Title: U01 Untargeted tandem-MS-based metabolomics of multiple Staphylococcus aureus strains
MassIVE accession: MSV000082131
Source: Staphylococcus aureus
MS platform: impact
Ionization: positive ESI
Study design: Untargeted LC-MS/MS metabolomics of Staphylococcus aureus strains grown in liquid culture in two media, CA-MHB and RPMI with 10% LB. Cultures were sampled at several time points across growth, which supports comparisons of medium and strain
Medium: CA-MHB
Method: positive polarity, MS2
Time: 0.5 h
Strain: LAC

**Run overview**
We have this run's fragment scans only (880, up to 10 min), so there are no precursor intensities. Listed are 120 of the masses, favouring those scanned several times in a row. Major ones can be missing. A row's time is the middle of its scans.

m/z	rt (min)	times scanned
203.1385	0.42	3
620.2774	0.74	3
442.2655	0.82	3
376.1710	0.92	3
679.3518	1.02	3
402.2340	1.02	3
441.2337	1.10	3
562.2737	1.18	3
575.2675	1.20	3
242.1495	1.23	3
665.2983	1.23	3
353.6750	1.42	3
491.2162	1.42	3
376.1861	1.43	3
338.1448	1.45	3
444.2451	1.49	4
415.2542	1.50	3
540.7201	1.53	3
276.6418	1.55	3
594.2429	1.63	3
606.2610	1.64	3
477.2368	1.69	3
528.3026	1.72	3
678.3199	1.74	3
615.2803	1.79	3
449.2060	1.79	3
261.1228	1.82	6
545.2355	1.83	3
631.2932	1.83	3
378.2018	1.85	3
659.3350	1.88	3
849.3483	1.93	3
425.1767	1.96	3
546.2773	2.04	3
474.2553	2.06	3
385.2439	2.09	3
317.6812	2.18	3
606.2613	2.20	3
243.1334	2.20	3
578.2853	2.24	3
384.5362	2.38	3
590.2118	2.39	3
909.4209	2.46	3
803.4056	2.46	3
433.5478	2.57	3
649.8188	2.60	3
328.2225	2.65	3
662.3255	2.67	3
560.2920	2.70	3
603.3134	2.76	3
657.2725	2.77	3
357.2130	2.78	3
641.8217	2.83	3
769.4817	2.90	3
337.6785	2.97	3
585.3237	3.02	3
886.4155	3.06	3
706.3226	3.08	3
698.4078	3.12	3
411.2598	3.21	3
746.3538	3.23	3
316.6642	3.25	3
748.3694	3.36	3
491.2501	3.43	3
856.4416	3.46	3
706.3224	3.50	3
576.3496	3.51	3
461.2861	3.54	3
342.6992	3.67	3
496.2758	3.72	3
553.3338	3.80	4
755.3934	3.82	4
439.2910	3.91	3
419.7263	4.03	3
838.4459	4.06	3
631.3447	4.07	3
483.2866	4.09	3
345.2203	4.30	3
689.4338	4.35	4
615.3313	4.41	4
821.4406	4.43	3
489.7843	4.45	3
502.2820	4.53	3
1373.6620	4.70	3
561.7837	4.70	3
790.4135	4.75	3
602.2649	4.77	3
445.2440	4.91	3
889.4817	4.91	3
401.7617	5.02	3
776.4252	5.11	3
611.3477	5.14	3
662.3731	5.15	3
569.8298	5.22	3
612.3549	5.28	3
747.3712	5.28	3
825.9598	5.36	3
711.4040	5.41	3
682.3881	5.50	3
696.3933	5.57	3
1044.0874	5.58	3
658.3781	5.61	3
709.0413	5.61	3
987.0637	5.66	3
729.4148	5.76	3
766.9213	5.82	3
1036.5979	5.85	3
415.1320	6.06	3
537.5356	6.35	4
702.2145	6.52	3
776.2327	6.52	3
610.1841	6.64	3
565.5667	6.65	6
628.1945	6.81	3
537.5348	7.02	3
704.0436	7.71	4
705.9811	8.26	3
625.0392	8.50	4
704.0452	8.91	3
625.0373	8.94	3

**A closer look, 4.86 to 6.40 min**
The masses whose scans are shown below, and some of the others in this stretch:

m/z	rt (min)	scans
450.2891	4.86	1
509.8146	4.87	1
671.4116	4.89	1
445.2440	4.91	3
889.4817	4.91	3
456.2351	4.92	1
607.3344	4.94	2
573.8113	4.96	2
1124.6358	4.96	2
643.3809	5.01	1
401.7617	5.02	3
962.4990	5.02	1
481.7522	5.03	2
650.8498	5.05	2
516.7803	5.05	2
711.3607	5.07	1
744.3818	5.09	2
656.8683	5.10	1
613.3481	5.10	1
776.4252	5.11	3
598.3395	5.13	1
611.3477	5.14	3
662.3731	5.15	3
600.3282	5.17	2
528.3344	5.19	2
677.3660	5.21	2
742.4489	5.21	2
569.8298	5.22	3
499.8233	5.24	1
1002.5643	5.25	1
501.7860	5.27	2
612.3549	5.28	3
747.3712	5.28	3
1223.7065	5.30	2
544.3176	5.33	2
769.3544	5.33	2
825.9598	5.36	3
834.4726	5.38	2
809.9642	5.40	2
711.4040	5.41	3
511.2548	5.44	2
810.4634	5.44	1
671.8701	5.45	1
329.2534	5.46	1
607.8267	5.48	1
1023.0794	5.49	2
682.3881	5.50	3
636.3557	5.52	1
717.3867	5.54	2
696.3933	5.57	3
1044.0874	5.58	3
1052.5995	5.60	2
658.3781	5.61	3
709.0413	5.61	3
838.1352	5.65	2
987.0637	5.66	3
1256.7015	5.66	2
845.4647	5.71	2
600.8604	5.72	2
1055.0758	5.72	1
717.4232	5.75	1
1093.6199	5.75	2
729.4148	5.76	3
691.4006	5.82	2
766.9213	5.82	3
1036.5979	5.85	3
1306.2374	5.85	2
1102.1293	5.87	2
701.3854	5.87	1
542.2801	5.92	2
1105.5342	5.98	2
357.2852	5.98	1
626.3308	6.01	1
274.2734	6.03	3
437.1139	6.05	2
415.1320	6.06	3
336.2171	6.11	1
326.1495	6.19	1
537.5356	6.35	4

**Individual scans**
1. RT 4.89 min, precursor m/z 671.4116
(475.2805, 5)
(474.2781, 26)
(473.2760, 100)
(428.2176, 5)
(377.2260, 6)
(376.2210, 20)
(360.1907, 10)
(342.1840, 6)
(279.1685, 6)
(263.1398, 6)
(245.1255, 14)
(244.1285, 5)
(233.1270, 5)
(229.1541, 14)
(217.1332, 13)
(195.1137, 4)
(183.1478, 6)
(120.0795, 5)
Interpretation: [M+H]+ of C35H54N6O7; a weak lead is CC(C)CC(NC(=O)C(Cc1ccccc1)NC(=O)C1CCCN1C(=O)C1CCCN1C(=O)C(NC(=O)C(N)C(C)C)C(C)C)C(=O)O or something close to it. Likely class: Polypeptides.
Fragment ions: 120.0795: C8H10N+ | 183.1478: C10H19N2O+ | 217.1332: C13H17N2O+ | 229.1541: C11H21N2O3+ | 233.1270: C13H17N2O2+ | 244.1285: C10H18N3O4+ | 279.1685: C15H23N2O3+ | 342.1840: C24H24NO+ | 360.1907: C19H26N3O4+ | 376.2210: C20H30N3O4+ | 428.2176: C23H30N3O5+ | 473.2760: C25H37N4O5+ (C10H18N2O2 lost)

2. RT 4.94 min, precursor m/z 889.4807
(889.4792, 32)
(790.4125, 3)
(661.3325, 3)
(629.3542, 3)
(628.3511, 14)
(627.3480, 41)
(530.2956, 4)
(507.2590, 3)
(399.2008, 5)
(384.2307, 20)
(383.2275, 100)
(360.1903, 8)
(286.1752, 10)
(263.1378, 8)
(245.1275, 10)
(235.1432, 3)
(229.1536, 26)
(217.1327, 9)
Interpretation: [M+H]+ of C46H64N8O10; a weak lead is CCC(C)C(NC(=O)C1CCCN1C(=O)CNC(=O)C1CCCN1C(=O)C(Cc1ccccc1)NC(=O)C1CCCN1C(=O)C(Cc1ccc(O)cc1)NC(=O)C(N)C(C)C)C(=O)O or something close to it. Likely class: Carboxylic acids and derivatives.
Fragment ions: 217.1327: C13H17N2O+ | 229.1536: C11H21N2O3+ | 245.1275: C14H17N2O2+ | 263.1378: C14H19N2O3+ | 889.4792: precursor
Chance of each structure for C46H64N8O10 [M+H]+: CCC(C)C(NC(=O)C1CCCN1C(=O)CNC(=O)C1CCCN1C(=O)C(Cc1ccccc1)NC(=O)C1CCCN1C(=O)C(Cc1ccc(O)cc1)NC(=O)C(N)C(C)C)C(=O)O, p=38% | other, p=62%

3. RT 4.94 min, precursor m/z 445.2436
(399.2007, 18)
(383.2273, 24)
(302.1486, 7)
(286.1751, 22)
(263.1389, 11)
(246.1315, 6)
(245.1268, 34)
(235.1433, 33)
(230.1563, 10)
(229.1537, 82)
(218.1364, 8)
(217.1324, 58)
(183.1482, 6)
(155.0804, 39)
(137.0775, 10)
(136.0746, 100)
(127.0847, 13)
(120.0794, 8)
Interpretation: Mass differences fit C2H6O to 399.2007. Ranked ion formulas (unconfirmed): C23H33N4O5+ 0.13. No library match.

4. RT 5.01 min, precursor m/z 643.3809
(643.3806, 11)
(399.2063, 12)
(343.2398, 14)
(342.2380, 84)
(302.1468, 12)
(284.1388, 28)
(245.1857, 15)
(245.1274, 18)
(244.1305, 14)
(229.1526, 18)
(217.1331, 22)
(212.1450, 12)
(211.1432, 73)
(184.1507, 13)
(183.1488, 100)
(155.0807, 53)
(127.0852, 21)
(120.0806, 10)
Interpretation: C33H51N6O7+; most likely C33H50N6O7 as [M+H]+. No structure assigned. Likely class: Polypeptides.
Fragment ions: 120.0806: C8H10N+ | 127.0852: C6H11N2O+ | 155.0807: C7H11N2O2+ | 183.1488: C10H19N2O+ | 211.1432: C11H19N2O2+ | 217.1331: C13H17N2O+ | 229.1526: C11H21N2O3+ | 245.1274: C14H17N2O2+ | 245.1857: C12H25N2O3+ | 284.1388: C16H18N3O2+ | 342.2380: C17H32N3O4+ | 643.3806: precursor
Chance of each structure for C33H50N6O7 [M+H]+: CCC(C)C(NC(=O)C(NC(=O)C1CCCN1C(=O)C(Cc1ccccc1)NC(=O)C1CCCN1C(=O)CN)C(C)CC)C(=O)O, p=9% | CCC(C)C(NC(=O)C1CCCN1C(=O)C(Cc1ccccc1)NC(=O)C1CCCN1C(=O)CN)C(=O)NC(CC(C)C)C(=O)O, p=3% | other, p=88%

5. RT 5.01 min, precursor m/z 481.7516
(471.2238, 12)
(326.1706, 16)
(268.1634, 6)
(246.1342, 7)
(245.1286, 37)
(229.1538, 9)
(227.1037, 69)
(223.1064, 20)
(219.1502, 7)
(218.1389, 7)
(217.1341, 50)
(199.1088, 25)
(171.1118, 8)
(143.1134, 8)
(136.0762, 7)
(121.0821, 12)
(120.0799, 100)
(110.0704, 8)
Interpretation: Small ions: 136.0762 C8H10NO+. No confident formula. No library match.

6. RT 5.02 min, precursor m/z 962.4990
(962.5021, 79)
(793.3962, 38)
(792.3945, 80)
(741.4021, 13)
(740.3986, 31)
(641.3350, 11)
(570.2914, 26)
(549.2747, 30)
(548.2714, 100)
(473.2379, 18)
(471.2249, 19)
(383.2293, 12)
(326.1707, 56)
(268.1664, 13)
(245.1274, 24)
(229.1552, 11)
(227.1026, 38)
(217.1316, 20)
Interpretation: C48H68N9O12+; most likely C48H67N9O12 as [M+H]+. No structure assigned. Likely class: Carboxylic acids and derivatives.
Fragment ions: 217.1316: C13H17N2O+ | 229.1552: C11H21N2O3+ | 245.1274: C14H17N2O2+ | 962.5021: precursor
Chance of each structure for C48H67N9O12 [M+H]+: CC(NC(=O)C(N)C(C)C)C(=O)N1CCCC1C(=O)NC(Cc1ccccc1)C(=O)N1CCCC1C(=O)NC(CCC(=O)O)C(=O)NC(C(=O)NC(Cc1ccccc1)C(=O)NCC(=O)O)C(C)C (in silico), p=14% | other, p=86%

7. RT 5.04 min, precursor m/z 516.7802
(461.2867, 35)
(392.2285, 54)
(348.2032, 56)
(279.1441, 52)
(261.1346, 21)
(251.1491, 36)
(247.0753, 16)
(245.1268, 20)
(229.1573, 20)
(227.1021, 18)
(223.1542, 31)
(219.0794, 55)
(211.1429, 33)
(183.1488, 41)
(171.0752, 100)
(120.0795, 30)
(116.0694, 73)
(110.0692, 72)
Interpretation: Small ions: 116.0694 C5H10NO2+. No confident formula. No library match.

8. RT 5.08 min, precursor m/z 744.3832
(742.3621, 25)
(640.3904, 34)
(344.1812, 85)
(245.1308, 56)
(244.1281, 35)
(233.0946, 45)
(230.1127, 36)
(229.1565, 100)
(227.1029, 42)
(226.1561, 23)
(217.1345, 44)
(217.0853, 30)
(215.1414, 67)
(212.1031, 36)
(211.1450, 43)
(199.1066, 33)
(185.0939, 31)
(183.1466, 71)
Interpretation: Ion C41H49F3N7O3+; neutral C41H48F3N7O3, RDBE 20; structure open.
Fragment ions: 199.1066: C9H15N2O3+ | 217.1345: C10H18FN2O2+

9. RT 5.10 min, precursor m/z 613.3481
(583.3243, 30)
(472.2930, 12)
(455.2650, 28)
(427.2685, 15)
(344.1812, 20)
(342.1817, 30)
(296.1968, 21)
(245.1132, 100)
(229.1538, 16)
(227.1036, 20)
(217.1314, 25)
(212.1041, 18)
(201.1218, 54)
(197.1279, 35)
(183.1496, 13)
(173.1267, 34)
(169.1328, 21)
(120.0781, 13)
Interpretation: Tentative composition C29H49N4O10+.
Fragment ions: 169.1328: C9H17N2O+ | 173.1267: C8H17N2O2+ | 183.1496: C10H19N2O+ | 197.1279: C10H17N2O2+ | 201.1218: C9H17N2O3+ | 217.1314: C13H17N2O+ | 229.1538: C11H21N2O3+ | 245.1132: C10H17N2O5+ | 427.2685: C23H39O7+ (C6H10N4O3 lost)

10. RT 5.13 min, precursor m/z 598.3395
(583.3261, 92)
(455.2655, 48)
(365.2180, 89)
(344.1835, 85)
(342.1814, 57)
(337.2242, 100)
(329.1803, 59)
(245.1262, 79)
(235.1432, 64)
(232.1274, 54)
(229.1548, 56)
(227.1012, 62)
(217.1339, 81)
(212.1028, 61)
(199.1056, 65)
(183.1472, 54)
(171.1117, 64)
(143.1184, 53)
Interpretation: Small ions: 143.1184 C7H15N2O+. No confident formula. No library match.

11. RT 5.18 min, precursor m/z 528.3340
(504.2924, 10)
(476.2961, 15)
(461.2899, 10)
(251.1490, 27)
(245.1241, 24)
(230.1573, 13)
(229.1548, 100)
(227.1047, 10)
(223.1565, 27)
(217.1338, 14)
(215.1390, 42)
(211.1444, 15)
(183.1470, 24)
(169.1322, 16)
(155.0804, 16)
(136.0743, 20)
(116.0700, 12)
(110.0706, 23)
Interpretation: Small ions: 116.0700 C5H10NO2+. No confident formula. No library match.

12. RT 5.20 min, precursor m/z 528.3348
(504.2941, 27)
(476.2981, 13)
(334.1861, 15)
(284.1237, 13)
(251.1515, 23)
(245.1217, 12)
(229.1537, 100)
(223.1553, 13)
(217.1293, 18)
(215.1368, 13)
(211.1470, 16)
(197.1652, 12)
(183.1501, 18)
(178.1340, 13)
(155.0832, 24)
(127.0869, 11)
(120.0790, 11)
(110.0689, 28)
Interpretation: Small ions: 127.0869 C6H11N2O+. No confident formula. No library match.

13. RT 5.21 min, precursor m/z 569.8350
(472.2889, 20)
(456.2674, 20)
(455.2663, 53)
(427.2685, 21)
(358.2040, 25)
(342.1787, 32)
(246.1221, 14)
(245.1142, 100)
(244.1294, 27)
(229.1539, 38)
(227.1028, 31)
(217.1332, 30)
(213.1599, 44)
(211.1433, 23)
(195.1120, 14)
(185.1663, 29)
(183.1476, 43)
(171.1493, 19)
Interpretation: No confident formula. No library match.

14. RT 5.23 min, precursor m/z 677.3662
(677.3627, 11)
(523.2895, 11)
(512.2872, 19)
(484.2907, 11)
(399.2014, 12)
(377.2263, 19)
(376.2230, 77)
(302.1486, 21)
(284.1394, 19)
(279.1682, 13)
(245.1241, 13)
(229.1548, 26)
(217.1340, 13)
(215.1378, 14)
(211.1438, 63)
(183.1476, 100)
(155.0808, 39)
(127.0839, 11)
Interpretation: C36H49N6O7+; most likely C36H48N6O7 as [M+H]+. No structure assigned. Likely class: Polypeptides.
Fragment ions: 155.0808: C7H11N2O2+ | 183.1476: C10H19N2O+ | 211.1438: C11H19N2O2+ | 215.1378: C10H19N2O3+ | 217.1340: C13H17N2O+ | 229.1548: C11H21N2O3+ | 245.1241: C9H17N4O4+ | 279.1682: C15H23N2O3+ | 302.1486: C16H20N3O3+ | 677.3627: precursor

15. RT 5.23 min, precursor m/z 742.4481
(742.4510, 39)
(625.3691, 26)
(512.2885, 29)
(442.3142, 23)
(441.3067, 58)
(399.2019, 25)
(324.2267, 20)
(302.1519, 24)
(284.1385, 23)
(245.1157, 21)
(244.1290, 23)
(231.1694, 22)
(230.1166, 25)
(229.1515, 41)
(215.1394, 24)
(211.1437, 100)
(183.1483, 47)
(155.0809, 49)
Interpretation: [M+H]+ of C38H59N7O8; a weak lead is CCC(C)C(NC(=O)C(NC(=O)C1CCCN1C(=O)C(Cc1ccccc1)NC(=O)C1CCCN1C(=O)CN)C(C)CC)C(=O)NC(C(=O)O)C(C)C or something close to it. Likely class: Polypeptides.
Fragment ions: 155.0809: C7H11N2O2+ | 183.1483: C10H19N2O+ | 211.1437: C11H19N2O2+ | 215.1394: C10H19N2O3+ | 230.1166: C14H16NO2+ | 231.1694: C11H23N2O3+ | 245.1157: C15H17O3+ | 284.1385: C16H18N3O2+ | 324.2267: C17H30N3O3+ | 512.2885: C27H38N5O5+ | 742.4510: precursor
Chance of each structure for C38H59N7O8 [M+H]+: CCC(C)C(NC(=O)C(NC(=O)C1CCCN1C(=O)C(Cc1ccccc1)NC(=O)C1CCCN1C(=O)CN)C(C)CC)C(=O)NC(C(=O)O)C(C)C, p=23% | CCC(C)C(NC(=O)C1CCCN1C(=O)C(Cc1ccccc1)NC(=O)C1CCCN1C(=O)CN)C(=O)NC(CC(C)C)C(=O)NC(C(=O)O)C(C)C, p=16% | other, p=61%

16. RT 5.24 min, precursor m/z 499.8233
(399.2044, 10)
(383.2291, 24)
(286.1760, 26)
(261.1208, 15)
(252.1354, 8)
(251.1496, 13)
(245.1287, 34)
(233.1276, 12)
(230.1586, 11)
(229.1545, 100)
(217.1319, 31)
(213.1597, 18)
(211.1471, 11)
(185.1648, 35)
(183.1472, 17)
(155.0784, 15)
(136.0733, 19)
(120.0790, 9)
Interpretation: No confident formula. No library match.

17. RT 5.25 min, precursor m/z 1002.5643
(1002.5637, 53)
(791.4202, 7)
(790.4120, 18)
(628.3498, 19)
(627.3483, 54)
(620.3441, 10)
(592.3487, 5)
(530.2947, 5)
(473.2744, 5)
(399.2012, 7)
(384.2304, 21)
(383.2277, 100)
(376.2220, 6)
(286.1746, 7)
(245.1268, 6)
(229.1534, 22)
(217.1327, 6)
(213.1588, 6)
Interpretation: C52H76N9O11+; most likely C52H75N9O11 as [M+H]+. No structure assigned.
Fragment ions: 213.1588: C11H21N2O2+ | 217.1327: C13H17N2O+ | 229.1534: C11H21N2O3+ | 245.1268: C14H17N2O2+ | 1002.5637: precursor

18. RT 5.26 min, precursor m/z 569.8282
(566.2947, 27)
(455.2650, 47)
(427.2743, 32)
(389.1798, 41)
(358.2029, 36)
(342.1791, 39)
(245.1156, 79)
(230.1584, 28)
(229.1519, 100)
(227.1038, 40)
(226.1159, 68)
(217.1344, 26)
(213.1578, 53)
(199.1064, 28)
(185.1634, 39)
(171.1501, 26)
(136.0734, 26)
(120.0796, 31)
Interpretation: No confident formula. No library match.

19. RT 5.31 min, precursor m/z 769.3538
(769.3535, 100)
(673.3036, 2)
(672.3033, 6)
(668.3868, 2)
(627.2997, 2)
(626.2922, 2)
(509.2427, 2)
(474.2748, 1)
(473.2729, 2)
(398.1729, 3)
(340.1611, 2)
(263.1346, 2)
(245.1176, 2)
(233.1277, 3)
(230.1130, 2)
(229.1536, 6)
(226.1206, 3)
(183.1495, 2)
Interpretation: C39H50N6NaO9+; most likely C39H50N6O9 as [M+Na]+. No structure assigned. Likely class: Polypeptides. Another ion of the same compound would help confirm this.
Fragment ions: 183.1495: C10H19N2O+ | 672.3033: C36H42N5O8+ (C3H8NNaO lost) | 769.3535: precursor

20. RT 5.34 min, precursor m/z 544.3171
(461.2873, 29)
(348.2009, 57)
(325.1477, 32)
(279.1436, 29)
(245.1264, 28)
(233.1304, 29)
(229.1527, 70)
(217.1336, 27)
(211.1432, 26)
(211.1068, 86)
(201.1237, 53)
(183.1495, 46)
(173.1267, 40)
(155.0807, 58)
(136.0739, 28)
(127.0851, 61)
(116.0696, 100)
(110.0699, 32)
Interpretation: Small ions: 116.0696 C5H10NO2+. No confident formula. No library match.

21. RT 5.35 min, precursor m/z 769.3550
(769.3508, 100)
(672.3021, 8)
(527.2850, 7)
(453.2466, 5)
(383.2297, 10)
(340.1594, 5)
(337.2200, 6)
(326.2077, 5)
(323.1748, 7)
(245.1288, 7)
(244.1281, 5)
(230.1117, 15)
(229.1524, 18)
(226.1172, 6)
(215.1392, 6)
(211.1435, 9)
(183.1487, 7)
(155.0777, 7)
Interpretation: C39H50N6NaO9+; most likely C39H50N6O9 as [M+Na]+. No structure assigned. Another ion of the same compound would help confirm this.
Fragment ions: 183.1487: C10H19N2O+ | 769.3508: precursor

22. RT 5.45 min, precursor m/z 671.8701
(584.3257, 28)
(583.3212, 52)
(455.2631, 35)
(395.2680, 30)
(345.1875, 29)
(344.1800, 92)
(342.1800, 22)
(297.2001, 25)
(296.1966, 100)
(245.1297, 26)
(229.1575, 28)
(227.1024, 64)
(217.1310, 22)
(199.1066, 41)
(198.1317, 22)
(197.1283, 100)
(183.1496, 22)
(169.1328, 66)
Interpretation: No confident formula. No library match.

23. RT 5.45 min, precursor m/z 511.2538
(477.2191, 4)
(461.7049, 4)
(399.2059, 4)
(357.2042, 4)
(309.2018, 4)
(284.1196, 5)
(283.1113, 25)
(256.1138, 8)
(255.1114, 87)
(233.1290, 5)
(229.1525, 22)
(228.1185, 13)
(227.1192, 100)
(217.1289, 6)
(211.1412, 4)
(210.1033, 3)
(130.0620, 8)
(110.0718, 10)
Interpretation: C27H35N4O6+; most likely C27H34N4O6 as [M+H]+. No structure assigned.

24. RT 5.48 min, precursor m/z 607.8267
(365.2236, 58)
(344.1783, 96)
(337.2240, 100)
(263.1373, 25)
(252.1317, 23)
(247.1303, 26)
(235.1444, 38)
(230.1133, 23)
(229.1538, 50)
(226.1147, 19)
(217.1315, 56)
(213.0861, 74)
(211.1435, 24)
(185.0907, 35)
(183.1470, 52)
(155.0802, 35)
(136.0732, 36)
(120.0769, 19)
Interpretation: No confident formula. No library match.

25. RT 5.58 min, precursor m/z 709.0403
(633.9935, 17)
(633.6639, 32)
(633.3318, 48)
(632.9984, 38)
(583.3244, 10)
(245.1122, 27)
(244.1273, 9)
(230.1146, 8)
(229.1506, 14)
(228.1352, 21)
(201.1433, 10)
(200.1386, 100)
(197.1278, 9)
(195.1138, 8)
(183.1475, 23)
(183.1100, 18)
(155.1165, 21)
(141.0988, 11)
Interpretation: No confident formula. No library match.

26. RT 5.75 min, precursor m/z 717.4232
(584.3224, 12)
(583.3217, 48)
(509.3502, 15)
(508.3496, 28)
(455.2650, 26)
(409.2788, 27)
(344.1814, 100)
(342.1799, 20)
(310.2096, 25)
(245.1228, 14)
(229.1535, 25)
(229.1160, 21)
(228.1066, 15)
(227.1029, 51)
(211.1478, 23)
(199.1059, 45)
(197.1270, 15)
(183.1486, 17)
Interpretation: No confident formula. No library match.

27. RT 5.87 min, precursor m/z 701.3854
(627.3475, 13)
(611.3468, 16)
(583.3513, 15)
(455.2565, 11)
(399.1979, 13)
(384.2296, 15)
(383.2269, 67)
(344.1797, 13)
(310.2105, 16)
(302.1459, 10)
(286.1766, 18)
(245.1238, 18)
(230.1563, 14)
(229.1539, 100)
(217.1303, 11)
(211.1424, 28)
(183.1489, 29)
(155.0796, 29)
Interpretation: Tentative composition C35H53N6O9+.
Fragment ions: 183.1489: C10H19N2O+ | 211.1424: C11H19N2O2+ | 229.1539: C11H21N2O3+ | 245.1238: C9H17N4O4+ | 310.2105: C16H28N3O3+ | 344.1797: C15H26N3O6+ | 611.3468: C32H47N6O6+ (C3H6O3 lost) | 627.3475: C32H47N6O7+ (C3H6O2 lost)

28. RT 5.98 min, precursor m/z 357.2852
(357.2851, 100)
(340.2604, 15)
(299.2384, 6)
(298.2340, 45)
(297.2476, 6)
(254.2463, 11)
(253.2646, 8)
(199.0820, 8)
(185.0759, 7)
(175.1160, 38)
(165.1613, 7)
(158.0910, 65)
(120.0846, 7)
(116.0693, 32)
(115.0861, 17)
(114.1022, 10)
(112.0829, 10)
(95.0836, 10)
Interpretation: [M+H]+ of C18H36N4O3; a weak lead is Arg-C12:0, CCCCCCCCCCCC(=O)NC(CCCNC(=N)N)C(=O)O or something close to it.
Fragment ions: 114.1022: C5H12N3+ | 115.0861: C5H11N2O+ | 116.0693: C5H10NO2+ | 158.0910: C6H12N3O2+ (C12H25NO lost) | 253.2646: C16H33N2+ (C2H4N2O3 lost) | 254.2463: C16H32NO+ (C2H5N3O2 lost) | 340.2604: C18H34N3O3+ (NH3 lost) | 357.2851: precursor

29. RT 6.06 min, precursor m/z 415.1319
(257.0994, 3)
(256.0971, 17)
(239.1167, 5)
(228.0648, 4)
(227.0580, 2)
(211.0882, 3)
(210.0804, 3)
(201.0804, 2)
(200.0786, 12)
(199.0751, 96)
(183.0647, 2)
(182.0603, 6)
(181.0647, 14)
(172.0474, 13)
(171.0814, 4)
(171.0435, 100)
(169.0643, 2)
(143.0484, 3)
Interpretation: [M+H]+, C21H22N2O5S, CCOc1ccc2ccccc2c1C(=O)NC1C(=O)N2C1SC(C)(C)C2C(=O)O, nafcillin [level 2].
Fragment ions: 143.0484: C10H7O+ | 182.0603: C12H8NO+ | 211.0882: C10H15N2OS+ | 239.1167: C15H15N2O+ (C6H8O4S lost)

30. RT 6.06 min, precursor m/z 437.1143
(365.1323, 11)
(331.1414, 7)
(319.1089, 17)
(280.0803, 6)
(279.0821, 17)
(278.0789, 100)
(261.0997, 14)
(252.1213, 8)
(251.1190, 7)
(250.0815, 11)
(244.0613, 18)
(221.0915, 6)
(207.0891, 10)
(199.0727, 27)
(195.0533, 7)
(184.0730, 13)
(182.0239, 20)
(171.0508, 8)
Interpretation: Appears at about the same time as scan 29, and the two masses fit one molecule, C21H22N2O5S, as [M+H]+ there and [M+Na]+ here. [M+Na]+ of C21H22N2O5S; best candidate, uncertain: nafcillin, CCOc1ccc2ccccc2c1C(O)=NC1C(=O)N2C1SC(C)(C)C2C(=O)O.
Fragment ions: 171.0508: C8H8N2NaO+ | 250.0815: C14H13NNaO2+ (C7H9NO3S lost)
Chance of each structure for C21H22N2O5S [M+Na]+: nafcillin, CCOc1ccc2ccccc2c1C(O)=NC1C(=O)N2C1SC(C)(C)C2C(=O)O, p=70% | CCOc1ccc2ccccc2c1NC(=O)C1C(=O)N2C1SC(C)(C)C2C(=O)O, p=7% | other, p=23%

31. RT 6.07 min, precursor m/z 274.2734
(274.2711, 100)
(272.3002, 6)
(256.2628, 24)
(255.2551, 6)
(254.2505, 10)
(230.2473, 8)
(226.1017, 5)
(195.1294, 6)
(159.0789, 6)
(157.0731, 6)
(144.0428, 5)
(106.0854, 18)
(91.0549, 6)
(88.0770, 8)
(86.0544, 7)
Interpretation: Ion formula C16H36NO2+; adduct and structure open.

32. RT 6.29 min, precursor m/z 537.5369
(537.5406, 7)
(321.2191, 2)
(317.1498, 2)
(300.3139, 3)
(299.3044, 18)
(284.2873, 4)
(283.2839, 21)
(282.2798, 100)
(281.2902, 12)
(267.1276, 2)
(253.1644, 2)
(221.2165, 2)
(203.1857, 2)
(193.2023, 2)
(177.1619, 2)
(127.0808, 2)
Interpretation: [M+H]+ of C34H68N2O2; a weak lead is N-[2-(hexadecanoylamino)ethyl]hexadecanamide, CCCCCCCCCCCCCCCC(=O)NCCNC(=O)CCCCCCCCCCCCCCC or something close to it. Likely class: Fatty Acyls.
Fragment ions: 282.2798: C18H36NO+ | 299.3044: C18H39N2O+

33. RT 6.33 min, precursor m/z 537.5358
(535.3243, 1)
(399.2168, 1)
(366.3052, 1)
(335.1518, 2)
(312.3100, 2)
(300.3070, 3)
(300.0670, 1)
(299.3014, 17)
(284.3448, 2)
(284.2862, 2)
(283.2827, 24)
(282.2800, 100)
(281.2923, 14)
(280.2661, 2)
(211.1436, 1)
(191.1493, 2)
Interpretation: [M+H]+ of C34H68N2O2; a weak lead is N-[2-(hexadecanoylamino)ethyl]hexadecanamide, CCCCCCCCCCCCCCCC(=O)NCCNC(=O)CCCCCCCCCCCCCCC or something close to it. Likely class: Fatty Acyls. A better scan would help confirm this.
Fragment ions: 281.2923: C18H37N2+ | 282.2800: C18H36NO+

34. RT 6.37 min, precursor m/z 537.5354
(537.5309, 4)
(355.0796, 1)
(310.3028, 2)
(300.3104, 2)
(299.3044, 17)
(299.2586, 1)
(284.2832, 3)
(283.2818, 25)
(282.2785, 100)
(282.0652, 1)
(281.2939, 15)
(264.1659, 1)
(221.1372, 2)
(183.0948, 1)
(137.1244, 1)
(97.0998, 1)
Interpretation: [M+H]+ of C34H68N2O2; a weak lead is N-[2-(hexadecanoylamino)ethyl]hexadecanamide, CCCCCCCCCCCCCCCC(=O)NCCNC(=O)CCCCCCCCCCCCCCC or something close to it. Likely class: Fatty Acyls.
Fragment ions: 281.2939: C18H37N2+ | 282.2785: C18H36NO+ | 299.3044: C18H39N2O+ | 537.5309: precursor

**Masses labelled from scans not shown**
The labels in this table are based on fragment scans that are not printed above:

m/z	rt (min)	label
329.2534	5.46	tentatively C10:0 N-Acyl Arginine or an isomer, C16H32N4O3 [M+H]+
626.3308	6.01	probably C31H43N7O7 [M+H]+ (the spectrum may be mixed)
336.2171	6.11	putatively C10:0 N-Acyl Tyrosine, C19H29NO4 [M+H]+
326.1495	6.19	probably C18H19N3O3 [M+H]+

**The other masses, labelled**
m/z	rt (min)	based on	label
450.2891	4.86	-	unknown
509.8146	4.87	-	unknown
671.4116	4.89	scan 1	tentatively CC(C)CC(NC(=O)C(Cc1ccccc1)NC(=O)C1CCCN1C(=O)C1CCCN1C(=O)C(NC(=O)C(N)C(C)C)C(C)C)C(=O)O or an isomer, C35H54N6O7 [M+H]+
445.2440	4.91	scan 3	unknown
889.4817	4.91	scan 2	tentatively CCC(C)C(NC(=O)C1CCCN1C(=O)CNC(=O)C1CCCN1C(=O)C(Cc1ccccc1)NC(=O)C1CCCN1C(=O)C(Cc1ccc(O)cc1)NC(=O)C(N)C(C)C)C(=O)O or an isomer, C46H64N8O10 [M+H]+
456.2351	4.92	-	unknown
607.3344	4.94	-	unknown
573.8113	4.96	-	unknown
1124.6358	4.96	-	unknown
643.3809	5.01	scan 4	probably C33H50N6O7 [M+H]+
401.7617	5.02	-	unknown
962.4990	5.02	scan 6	probably C48H67N9O12 [M+H]+
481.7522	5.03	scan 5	unknown
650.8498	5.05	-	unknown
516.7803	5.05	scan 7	unknown
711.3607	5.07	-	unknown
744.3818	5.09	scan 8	C41H49F3N7O3+
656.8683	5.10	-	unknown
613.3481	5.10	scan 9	tentatively C29H49N4O10+
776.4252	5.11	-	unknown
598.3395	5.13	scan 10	unknown
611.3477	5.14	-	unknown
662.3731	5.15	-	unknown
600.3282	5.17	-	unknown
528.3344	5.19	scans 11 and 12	unknown
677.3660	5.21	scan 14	probably C36H48N6O7 [M+H]+
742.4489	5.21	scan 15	tentatively CCC(C)C(NC(=O)C(NC(=O)C1CCCN1C(=O)C(Cc1ccccc1)NC(=O)C1CCCN1C(=O)CN)C(C)CC)C(=O)NC(C(=O)O)C(C)C or an isomer, C38H59N7O8 [M+H]+
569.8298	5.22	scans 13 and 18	unknown
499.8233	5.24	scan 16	unknown
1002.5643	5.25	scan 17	probably C52H75N9O11 [M+H]+
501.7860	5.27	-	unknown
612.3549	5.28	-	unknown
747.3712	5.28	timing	probably [M+H]+ of the molecule that gives 769.3544 (C39H50N6O9)
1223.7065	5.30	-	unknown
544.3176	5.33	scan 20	unknown
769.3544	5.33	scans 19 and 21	probably C39H50N6O9 [M+Na]+
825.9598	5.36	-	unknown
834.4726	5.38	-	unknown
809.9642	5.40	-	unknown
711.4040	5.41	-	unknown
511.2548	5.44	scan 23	probably C27H34N4O6 [M+H]+
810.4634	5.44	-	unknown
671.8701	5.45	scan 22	unknown
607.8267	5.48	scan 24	unknown
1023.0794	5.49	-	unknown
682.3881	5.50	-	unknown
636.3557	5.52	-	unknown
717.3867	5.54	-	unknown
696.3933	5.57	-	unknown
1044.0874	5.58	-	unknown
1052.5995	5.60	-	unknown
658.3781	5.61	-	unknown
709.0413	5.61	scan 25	unknown
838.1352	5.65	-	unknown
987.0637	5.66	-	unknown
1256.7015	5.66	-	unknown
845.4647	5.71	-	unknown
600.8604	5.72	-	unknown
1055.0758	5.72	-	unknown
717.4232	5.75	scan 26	unknown
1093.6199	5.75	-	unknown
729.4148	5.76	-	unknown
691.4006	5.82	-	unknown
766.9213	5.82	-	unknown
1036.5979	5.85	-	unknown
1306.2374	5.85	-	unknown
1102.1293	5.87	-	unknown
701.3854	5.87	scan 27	tentatively C35H53N6O9+
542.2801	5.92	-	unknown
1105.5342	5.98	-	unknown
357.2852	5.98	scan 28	tentatively Arg-C12:0 or an isomer, C18H36N4O3 [M+H]+
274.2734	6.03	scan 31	probably C16H36NO2+
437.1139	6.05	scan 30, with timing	probably [M+Na]+ of the molecule that gives 415.1320 (putatively nafcillin)
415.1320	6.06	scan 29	putatively nafcillin, C21H22N2O5S [M+H]+
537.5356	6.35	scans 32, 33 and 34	tentatively N-[2-(hexadecanoylamino)ethyl]hexadecanamide or an isomer, C34H68N2O2 [M+H]+, usually a lab contaminant

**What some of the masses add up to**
- At 5.33 min, 2 masses probably come from one molecule, C39H50N6O9: 769.3544 [M+Na]+ and 747.3712 [M+H]+.
- At 6.06 min, 2 masses probably come from one molecule, putatively nafcillin (C21H22N2O5S): 415.1320 [M+H]+ and 437.1139 [M+Na]+.